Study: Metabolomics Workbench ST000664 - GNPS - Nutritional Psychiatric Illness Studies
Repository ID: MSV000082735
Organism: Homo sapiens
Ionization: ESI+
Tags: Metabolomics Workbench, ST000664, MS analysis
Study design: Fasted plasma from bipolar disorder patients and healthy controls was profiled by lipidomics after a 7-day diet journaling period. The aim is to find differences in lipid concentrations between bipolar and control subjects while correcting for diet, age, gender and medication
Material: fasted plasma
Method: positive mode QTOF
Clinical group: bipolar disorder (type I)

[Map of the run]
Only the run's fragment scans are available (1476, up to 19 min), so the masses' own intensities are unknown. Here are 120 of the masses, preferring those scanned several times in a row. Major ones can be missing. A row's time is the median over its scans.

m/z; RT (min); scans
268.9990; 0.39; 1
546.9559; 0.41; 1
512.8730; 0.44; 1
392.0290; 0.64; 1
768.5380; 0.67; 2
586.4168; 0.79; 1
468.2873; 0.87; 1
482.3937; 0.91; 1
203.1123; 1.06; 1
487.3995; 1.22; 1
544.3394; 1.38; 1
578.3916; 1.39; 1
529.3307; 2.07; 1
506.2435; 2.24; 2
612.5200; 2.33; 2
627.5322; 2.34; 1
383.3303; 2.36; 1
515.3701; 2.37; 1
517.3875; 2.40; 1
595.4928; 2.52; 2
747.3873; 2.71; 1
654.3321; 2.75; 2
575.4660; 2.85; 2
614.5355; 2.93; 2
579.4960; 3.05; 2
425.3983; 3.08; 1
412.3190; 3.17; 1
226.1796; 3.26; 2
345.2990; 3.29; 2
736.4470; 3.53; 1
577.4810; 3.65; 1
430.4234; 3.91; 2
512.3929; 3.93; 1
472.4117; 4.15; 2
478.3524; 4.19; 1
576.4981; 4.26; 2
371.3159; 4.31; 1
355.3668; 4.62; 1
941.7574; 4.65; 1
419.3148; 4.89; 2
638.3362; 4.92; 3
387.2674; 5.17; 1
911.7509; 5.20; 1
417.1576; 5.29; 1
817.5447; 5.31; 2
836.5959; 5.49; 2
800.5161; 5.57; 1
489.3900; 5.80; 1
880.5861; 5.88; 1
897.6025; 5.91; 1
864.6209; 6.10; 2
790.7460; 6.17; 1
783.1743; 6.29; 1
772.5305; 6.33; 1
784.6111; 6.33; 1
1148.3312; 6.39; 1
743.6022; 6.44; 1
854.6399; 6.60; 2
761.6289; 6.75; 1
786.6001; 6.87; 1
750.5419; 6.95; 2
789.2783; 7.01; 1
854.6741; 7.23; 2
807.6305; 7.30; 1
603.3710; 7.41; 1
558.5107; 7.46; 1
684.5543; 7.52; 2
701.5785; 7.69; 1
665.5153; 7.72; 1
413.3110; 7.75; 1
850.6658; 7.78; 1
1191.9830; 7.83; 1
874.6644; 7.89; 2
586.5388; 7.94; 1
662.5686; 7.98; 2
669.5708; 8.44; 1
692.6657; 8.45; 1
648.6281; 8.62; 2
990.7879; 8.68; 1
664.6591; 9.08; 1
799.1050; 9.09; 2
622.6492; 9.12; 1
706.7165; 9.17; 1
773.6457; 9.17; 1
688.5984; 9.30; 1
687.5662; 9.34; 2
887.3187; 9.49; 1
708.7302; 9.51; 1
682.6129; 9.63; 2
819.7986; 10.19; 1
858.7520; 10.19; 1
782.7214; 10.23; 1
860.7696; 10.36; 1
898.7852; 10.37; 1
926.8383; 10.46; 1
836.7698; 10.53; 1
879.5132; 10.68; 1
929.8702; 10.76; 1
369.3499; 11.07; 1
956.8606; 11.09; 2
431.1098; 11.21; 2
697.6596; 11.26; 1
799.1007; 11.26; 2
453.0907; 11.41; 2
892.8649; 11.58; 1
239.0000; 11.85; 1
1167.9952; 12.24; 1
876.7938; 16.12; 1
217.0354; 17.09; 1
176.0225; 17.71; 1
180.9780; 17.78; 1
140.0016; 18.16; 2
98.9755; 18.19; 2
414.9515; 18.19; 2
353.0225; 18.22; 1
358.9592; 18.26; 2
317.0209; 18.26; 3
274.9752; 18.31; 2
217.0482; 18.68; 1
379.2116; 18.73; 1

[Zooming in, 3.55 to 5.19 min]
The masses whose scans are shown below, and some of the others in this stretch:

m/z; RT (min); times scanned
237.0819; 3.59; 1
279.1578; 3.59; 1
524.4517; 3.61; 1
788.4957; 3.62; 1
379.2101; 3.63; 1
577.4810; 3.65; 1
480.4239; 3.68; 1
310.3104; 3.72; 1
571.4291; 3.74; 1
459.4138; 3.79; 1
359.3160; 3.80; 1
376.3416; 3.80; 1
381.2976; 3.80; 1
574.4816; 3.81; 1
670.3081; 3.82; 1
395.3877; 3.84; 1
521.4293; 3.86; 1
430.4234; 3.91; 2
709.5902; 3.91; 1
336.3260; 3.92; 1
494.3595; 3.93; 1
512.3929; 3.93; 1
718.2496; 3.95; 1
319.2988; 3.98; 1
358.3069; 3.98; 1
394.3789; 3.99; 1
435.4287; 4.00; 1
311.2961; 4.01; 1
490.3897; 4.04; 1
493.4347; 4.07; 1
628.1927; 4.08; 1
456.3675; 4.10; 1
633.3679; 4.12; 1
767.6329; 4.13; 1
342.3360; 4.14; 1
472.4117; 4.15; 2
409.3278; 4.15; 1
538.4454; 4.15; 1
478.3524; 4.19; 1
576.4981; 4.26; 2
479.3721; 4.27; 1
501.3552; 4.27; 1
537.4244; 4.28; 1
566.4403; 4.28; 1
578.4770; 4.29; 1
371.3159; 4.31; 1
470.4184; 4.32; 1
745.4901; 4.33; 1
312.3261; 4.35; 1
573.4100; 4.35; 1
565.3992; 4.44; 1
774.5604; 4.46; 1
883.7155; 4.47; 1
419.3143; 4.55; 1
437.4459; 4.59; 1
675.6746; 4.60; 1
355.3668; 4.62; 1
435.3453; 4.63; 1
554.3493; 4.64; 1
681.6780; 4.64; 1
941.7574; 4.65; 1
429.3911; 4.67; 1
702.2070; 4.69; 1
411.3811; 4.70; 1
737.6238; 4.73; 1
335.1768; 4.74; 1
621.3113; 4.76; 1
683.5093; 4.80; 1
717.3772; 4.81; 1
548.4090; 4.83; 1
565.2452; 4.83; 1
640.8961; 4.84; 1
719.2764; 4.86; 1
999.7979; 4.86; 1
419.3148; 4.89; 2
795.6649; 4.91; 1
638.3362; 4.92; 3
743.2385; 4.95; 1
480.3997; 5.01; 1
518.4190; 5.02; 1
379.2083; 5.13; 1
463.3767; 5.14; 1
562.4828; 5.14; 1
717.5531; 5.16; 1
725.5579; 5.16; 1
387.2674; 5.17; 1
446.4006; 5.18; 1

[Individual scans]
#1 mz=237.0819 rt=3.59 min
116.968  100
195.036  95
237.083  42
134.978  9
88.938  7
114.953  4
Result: Likely inorganic or metal-containing ion. (p = 0.93)

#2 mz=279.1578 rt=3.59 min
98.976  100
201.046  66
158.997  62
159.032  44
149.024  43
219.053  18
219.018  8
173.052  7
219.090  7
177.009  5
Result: Probably not a sample metabolite as such: calcium adduct ion, CaC10H27N2O4+. (p = 0.73)

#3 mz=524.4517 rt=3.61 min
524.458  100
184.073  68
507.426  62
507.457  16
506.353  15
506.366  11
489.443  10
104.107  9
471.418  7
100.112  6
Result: Mass differences fit NH3 to 507.426. By mass alone: 104.107 C5H14NO+, 100.112 C6H14N+.

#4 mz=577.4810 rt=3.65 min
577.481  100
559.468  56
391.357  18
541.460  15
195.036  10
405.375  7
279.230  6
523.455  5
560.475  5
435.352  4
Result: Best ion formula, uncertain: C36H65O5+. This spectrum alone may not be enough to confirm it.

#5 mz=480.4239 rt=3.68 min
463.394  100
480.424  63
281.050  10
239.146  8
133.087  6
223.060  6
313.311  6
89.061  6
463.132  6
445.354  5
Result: By mass alone: 133.087 C6H13O3+, 89.061 C4H9O2+.

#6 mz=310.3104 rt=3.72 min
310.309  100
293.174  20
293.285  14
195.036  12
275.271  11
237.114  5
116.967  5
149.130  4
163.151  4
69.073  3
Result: Best ion formula, uncertain: C20H40NO+.

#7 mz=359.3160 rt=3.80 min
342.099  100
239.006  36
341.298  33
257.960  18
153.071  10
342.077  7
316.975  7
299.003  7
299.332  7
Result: The ion is C21H43O4+. A better scan would help confirm this.

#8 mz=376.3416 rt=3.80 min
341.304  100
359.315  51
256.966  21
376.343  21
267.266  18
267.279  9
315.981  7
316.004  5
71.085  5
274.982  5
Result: Best ion formula, uncertain: C21H46NO4+. This ion alone may not settle the call. (p = 0.87)

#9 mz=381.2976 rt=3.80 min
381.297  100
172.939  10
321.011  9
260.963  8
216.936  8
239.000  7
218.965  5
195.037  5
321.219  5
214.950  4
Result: The ion is C21H42NaO4+. This ion alone may not settle the call.

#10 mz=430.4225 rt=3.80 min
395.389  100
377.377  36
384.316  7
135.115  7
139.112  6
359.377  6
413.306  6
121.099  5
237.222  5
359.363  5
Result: Ranked ion formulas (unconfirmed): C26H56NO3+ 0.11.

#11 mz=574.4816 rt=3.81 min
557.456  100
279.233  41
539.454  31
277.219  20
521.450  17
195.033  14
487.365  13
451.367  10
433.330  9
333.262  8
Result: Mass differences fit NH3 to 557.456.

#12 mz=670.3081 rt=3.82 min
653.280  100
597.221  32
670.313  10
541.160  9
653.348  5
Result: Ranked ion formulas (unconfirmed): C32H48NO14+ 0.30.

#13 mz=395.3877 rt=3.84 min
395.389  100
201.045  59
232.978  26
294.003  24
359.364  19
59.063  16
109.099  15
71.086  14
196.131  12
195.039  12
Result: By mass alone: 71.086 C5H11+.

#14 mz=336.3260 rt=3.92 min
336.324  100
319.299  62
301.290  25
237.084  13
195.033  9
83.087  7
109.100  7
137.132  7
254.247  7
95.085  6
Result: Assigned product ions: 319.299 C22H39O+, 301.290 C22H37+. Likely formula C22H41NO ([M+H]+, ion C22H42NO+). (p = 0.71)

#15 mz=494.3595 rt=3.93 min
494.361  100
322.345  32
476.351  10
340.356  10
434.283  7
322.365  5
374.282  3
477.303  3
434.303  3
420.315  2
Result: Assigned product ions: 476.351 C25H51NO5P+, 434.303 C22H45NO5P+, 374.282 C20H41NO3P+, 340.356 C22H46NO+. The ion is C25H53NO6P+.

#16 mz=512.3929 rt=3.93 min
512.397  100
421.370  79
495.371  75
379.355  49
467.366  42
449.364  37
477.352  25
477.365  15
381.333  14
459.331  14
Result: Mass differences fit NH3 to 495.371.

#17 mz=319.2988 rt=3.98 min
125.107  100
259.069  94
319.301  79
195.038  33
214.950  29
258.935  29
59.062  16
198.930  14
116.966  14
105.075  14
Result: Appears at about the same time as scan 14, and the two masses fit one molecule, C22H41NO, as [M+H]+ there and [M+H-NH3]+ here. That would make the ion C22H39O+.

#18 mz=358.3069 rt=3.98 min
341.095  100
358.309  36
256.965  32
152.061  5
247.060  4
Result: Appears at about the same time as scan 14, and together they fit one molecule, C22H41NO, as [M+H]+ there and [M+Na]+ here. That would make the ion C22H41NNaO+.

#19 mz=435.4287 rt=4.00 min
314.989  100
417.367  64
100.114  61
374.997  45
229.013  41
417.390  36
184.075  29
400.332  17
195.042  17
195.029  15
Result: Best ion formula, uncertain: C28H55N2O+. A better scan would help confirm this.

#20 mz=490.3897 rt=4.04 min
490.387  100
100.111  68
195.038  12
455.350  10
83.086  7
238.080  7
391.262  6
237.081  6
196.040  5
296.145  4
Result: Best ion formula, uncertain: C30H52NO4+. (p = 0.89) Class: Steroids and steroid derivatives. A better scan would help confirm this.

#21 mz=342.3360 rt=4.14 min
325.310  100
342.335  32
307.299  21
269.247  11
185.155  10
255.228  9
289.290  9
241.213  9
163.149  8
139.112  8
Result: The ion is C21H44NO2+. A better scan would help confirm this. (p = 0.94)

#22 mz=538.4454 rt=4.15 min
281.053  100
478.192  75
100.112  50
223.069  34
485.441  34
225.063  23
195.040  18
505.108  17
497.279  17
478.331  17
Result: By mass alone: 100.112 C6H14N+.

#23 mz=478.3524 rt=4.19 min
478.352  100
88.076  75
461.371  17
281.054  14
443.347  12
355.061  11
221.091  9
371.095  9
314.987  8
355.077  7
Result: Best ion formula, uncertain: C28H48NO5+. A better scan would help confirm this.

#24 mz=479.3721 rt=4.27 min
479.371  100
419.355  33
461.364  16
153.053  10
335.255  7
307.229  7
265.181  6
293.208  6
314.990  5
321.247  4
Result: Likely formula C29H50O5 ([M+H]+, ion C29H51O5+). A better scan would help confirm this. (p = 0.78)

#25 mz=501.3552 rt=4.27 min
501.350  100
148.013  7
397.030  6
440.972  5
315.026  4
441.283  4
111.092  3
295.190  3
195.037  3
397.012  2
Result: Elutes with scan 24, and together they fit one molecule, C29H50O5, as [M+H]+ there and [M+Na]+ here. Without that clue: By mass alone: 111.092 C6H11N2+.

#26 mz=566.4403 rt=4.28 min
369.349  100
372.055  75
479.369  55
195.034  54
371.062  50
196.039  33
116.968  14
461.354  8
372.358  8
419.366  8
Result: Best ion formula, uncertain: C33H60NO6+. A better scan would help confirm this.

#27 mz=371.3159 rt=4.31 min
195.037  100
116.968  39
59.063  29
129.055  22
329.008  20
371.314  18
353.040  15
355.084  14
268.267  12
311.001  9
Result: Best ion formula, uncertain: C22H43O4+. This spectrum alone may not be enough to confirm it. Much of the strong signal is not assigned to this ion.

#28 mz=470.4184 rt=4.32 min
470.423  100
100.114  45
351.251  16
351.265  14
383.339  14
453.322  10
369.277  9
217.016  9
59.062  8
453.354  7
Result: Best ion formula, uncertain: C28H56NO4+.

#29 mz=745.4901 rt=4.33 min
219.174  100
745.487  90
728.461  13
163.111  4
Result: Fragments: 728.461 C44H62N3O6+, 219.174 C15H23O+, 163.111 C11H15O+. Tentatively CC(C)(C)c1cc(Cn2c(=O)n(Cc3cc(C(C)(C)C)c(O)c(C(C)(C)C)c3)c(=O)n(Cc3cc(C(C)(C)C)c(O)c(C(C)(C)C)c3)c2=O)ccc1O (C44H61N3O6, [M+NH4]+). (p = 0.67). Class: Benzene and substituted derivatives.
Chance of each structure for C44H61N3O6 [M+NH4]+:
- CC(C)(C)c1cc(Cn2c(=O)n(Cc3cc(C(C)(C)C)c(O)c(C(C)(C)C)c3)c(=O)n(Cc3cc(C(C)(C)C)c(O)c(C(C)(C)C)c3)c2=O)ccc1O, p=0.67
- other, p=0.33

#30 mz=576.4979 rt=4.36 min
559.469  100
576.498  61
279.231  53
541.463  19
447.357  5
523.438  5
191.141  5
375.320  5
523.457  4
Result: Best ion formula, uncertain: C36H66NO4+. This spectrum alone may not be enough to confirm it.

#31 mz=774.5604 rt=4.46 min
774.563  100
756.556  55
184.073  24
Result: Assigned product ions: 756.556 C42H79NO8P+, 184.073 C5H15NO4P+. Probably PC 34:2;O, C42H80NO9P, as [M+H]+. (p = 0.75)

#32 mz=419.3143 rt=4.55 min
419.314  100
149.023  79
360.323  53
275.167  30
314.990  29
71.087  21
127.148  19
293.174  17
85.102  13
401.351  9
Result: The ion is C26H43O4+. A better scan would help confirm this.

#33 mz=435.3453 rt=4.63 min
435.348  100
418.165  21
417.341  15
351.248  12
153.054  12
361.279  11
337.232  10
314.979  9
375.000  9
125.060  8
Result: Best ion formula, uncertain: C27H47O4+.

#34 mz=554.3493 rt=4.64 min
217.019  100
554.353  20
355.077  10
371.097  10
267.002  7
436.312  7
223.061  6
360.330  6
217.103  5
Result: Ranked ion formulas (unconfirmed): C30H52NO6S+ 0.09.

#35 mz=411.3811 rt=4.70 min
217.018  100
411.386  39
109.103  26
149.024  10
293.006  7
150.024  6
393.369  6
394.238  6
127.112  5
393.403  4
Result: Best ion formula, uncertain: C26H51O3+. This ion alone may not settle the call. Much of the strong signal is not assigned to this ion.

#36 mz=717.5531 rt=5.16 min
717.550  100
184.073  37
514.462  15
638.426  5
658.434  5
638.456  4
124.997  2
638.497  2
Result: Best ion formula, uncertain: C39H78N2O7P+. (p = 0.66)

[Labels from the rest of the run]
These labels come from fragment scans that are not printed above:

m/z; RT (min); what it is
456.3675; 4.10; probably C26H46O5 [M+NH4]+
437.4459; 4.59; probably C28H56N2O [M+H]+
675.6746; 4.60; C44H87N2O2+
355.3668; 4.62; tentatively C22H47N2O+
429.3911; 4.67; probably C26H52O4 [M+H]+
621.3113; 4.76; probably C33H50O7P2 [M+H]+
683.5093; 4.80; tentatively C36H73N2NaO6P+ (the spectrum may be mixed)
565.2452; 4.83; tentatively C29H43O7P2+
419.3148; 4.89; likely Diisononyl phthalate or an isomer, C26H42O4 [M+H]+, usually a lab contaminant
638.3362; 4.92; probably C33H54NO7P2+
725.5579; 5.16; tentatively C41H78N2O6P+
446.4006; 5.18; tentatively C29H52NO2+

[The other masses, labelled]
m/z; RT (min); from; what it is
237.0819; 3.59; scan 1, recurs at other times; probably an inorganic or metal-containing ion (perhaps background, or a peak's tail)
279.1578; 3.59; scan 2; probably a calcium adduct ion
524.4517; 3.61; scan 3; unassigned
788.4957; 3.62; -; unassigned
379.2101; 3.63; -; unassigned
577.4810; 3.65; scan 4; tentatively C36H65O5+
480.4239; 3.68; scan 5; unassigned
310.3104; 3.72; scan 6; tentatively C20H40NO+
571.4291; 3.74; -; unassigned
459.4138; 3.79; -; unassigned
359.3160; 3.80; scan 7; probably C21H43O4+
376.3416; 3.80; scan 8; tentatively C21H46NO4+
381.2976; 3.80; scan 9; probably C21H42NaO4+
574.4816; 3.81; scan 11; unassigned
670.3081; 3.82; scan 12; unassigned
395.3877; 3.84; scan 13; unassigned
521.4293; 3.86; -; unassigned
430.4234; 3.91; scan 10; unassigned
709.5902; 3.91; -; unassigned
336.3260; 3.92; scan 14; probably C22H41NO [M+H]+
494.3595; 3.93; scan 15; probably C25H53NO6P+
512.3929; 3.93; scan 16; unassigned
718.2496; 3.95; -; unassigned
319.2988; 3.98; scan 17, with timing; probably [M+H-NH3]+ of the molecule that gives 336.3260 (C22H41NO)
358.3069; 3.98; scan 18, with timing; probably [M+Na]+ of the molecule that gives 336.3260 (C22H41NO)
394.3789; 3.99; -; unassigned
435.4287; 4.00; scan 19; tentatively C28H55N2O+
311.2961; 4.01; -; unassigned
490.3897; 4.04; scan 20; tentatively C30H52NO4+
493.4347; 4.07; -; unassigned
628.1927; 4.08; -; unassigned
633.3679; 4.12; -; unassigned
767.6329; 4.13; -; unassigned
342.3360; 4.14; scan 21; probably C21H44NO2+
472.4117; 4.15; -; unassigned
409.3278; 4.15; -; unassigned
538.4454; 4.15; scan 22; unassigned
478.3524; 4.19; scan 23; tentatively C28H48NO5+
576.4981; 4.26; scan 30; tentatively C36H66NO4+
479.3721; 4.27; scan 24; probably C29H50O5 [M+H]+
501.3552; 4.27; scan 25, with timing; probably [M+Na]+ of the molecule that gives 479.3721 (C29H50O5)
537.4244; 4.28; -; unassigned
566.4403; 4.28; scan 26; tentatively C33H60NO6+
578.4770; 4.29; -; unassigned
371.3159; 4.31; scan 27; tentatively C22H43O4+ (the spectrum may be mixed)
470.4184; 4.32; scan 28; tentatively C28H56NO4+
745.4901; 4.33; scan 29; tentatively CC(C)(C)c1cc(Cn2c(=O)n(Cc3cc(C(C)(C)C)c(O)c(C(C)(C)C)c3)c(=O)n(Cc3cc(C(C)(C)C)c(O)c(C(C)(C)C)c3)c2=O)ccc1O, C44H61N3O6 [M+NH4]+, usually a lab contaminant
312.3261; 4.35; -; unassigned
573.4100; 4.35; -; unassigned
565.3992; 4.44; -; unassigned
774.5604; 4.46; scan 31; likely PC 34:2;O, C42H80NO9P [M+H]+
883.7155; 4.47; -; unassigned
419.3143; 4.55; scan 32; probably C26H43O4+
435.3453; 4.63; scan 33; tentatively C27H47O4+
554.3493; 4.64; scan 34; unassigned
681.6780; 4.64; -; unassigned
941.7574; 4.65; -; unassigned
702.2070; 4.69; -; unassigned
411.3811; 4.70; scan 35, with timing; probably [M+H-H2O]+ of the molecule that gives 429.3911 (C26H52O4)
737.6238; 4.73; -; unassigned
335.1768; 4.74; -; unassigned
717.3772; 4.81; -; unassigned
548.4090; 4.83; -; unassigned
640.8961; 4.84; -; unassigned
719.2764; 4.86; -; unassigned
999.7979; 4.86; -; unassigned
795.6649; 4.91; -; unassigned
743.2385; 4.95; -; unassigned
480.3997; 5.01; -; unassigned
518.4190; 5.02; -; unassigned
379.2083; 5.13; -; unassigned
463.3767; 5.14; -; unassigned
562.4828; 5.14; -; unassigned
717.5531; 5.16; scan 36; tentatively C39H78N2O7P+
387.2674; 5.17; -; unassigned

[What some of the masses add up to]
- At 3.92 min, 3 masses probably come from one molecule, C22H41NO: 336.3260 [M+H]+, 358.3069 [M+Na]+ and 319.2988 [M+H-NH3]+.
- At 4.27 min, 2 masses probably come from one molecule, C29H50O5: 479.3721 [M+H]+ and 501.3552 [M+Na]+.
- At 4.67 min, 2 masses probably come from one molecule, C26H52O4: 429.3911 [M+H]+ and 411.3811 [M+H-H2O]+.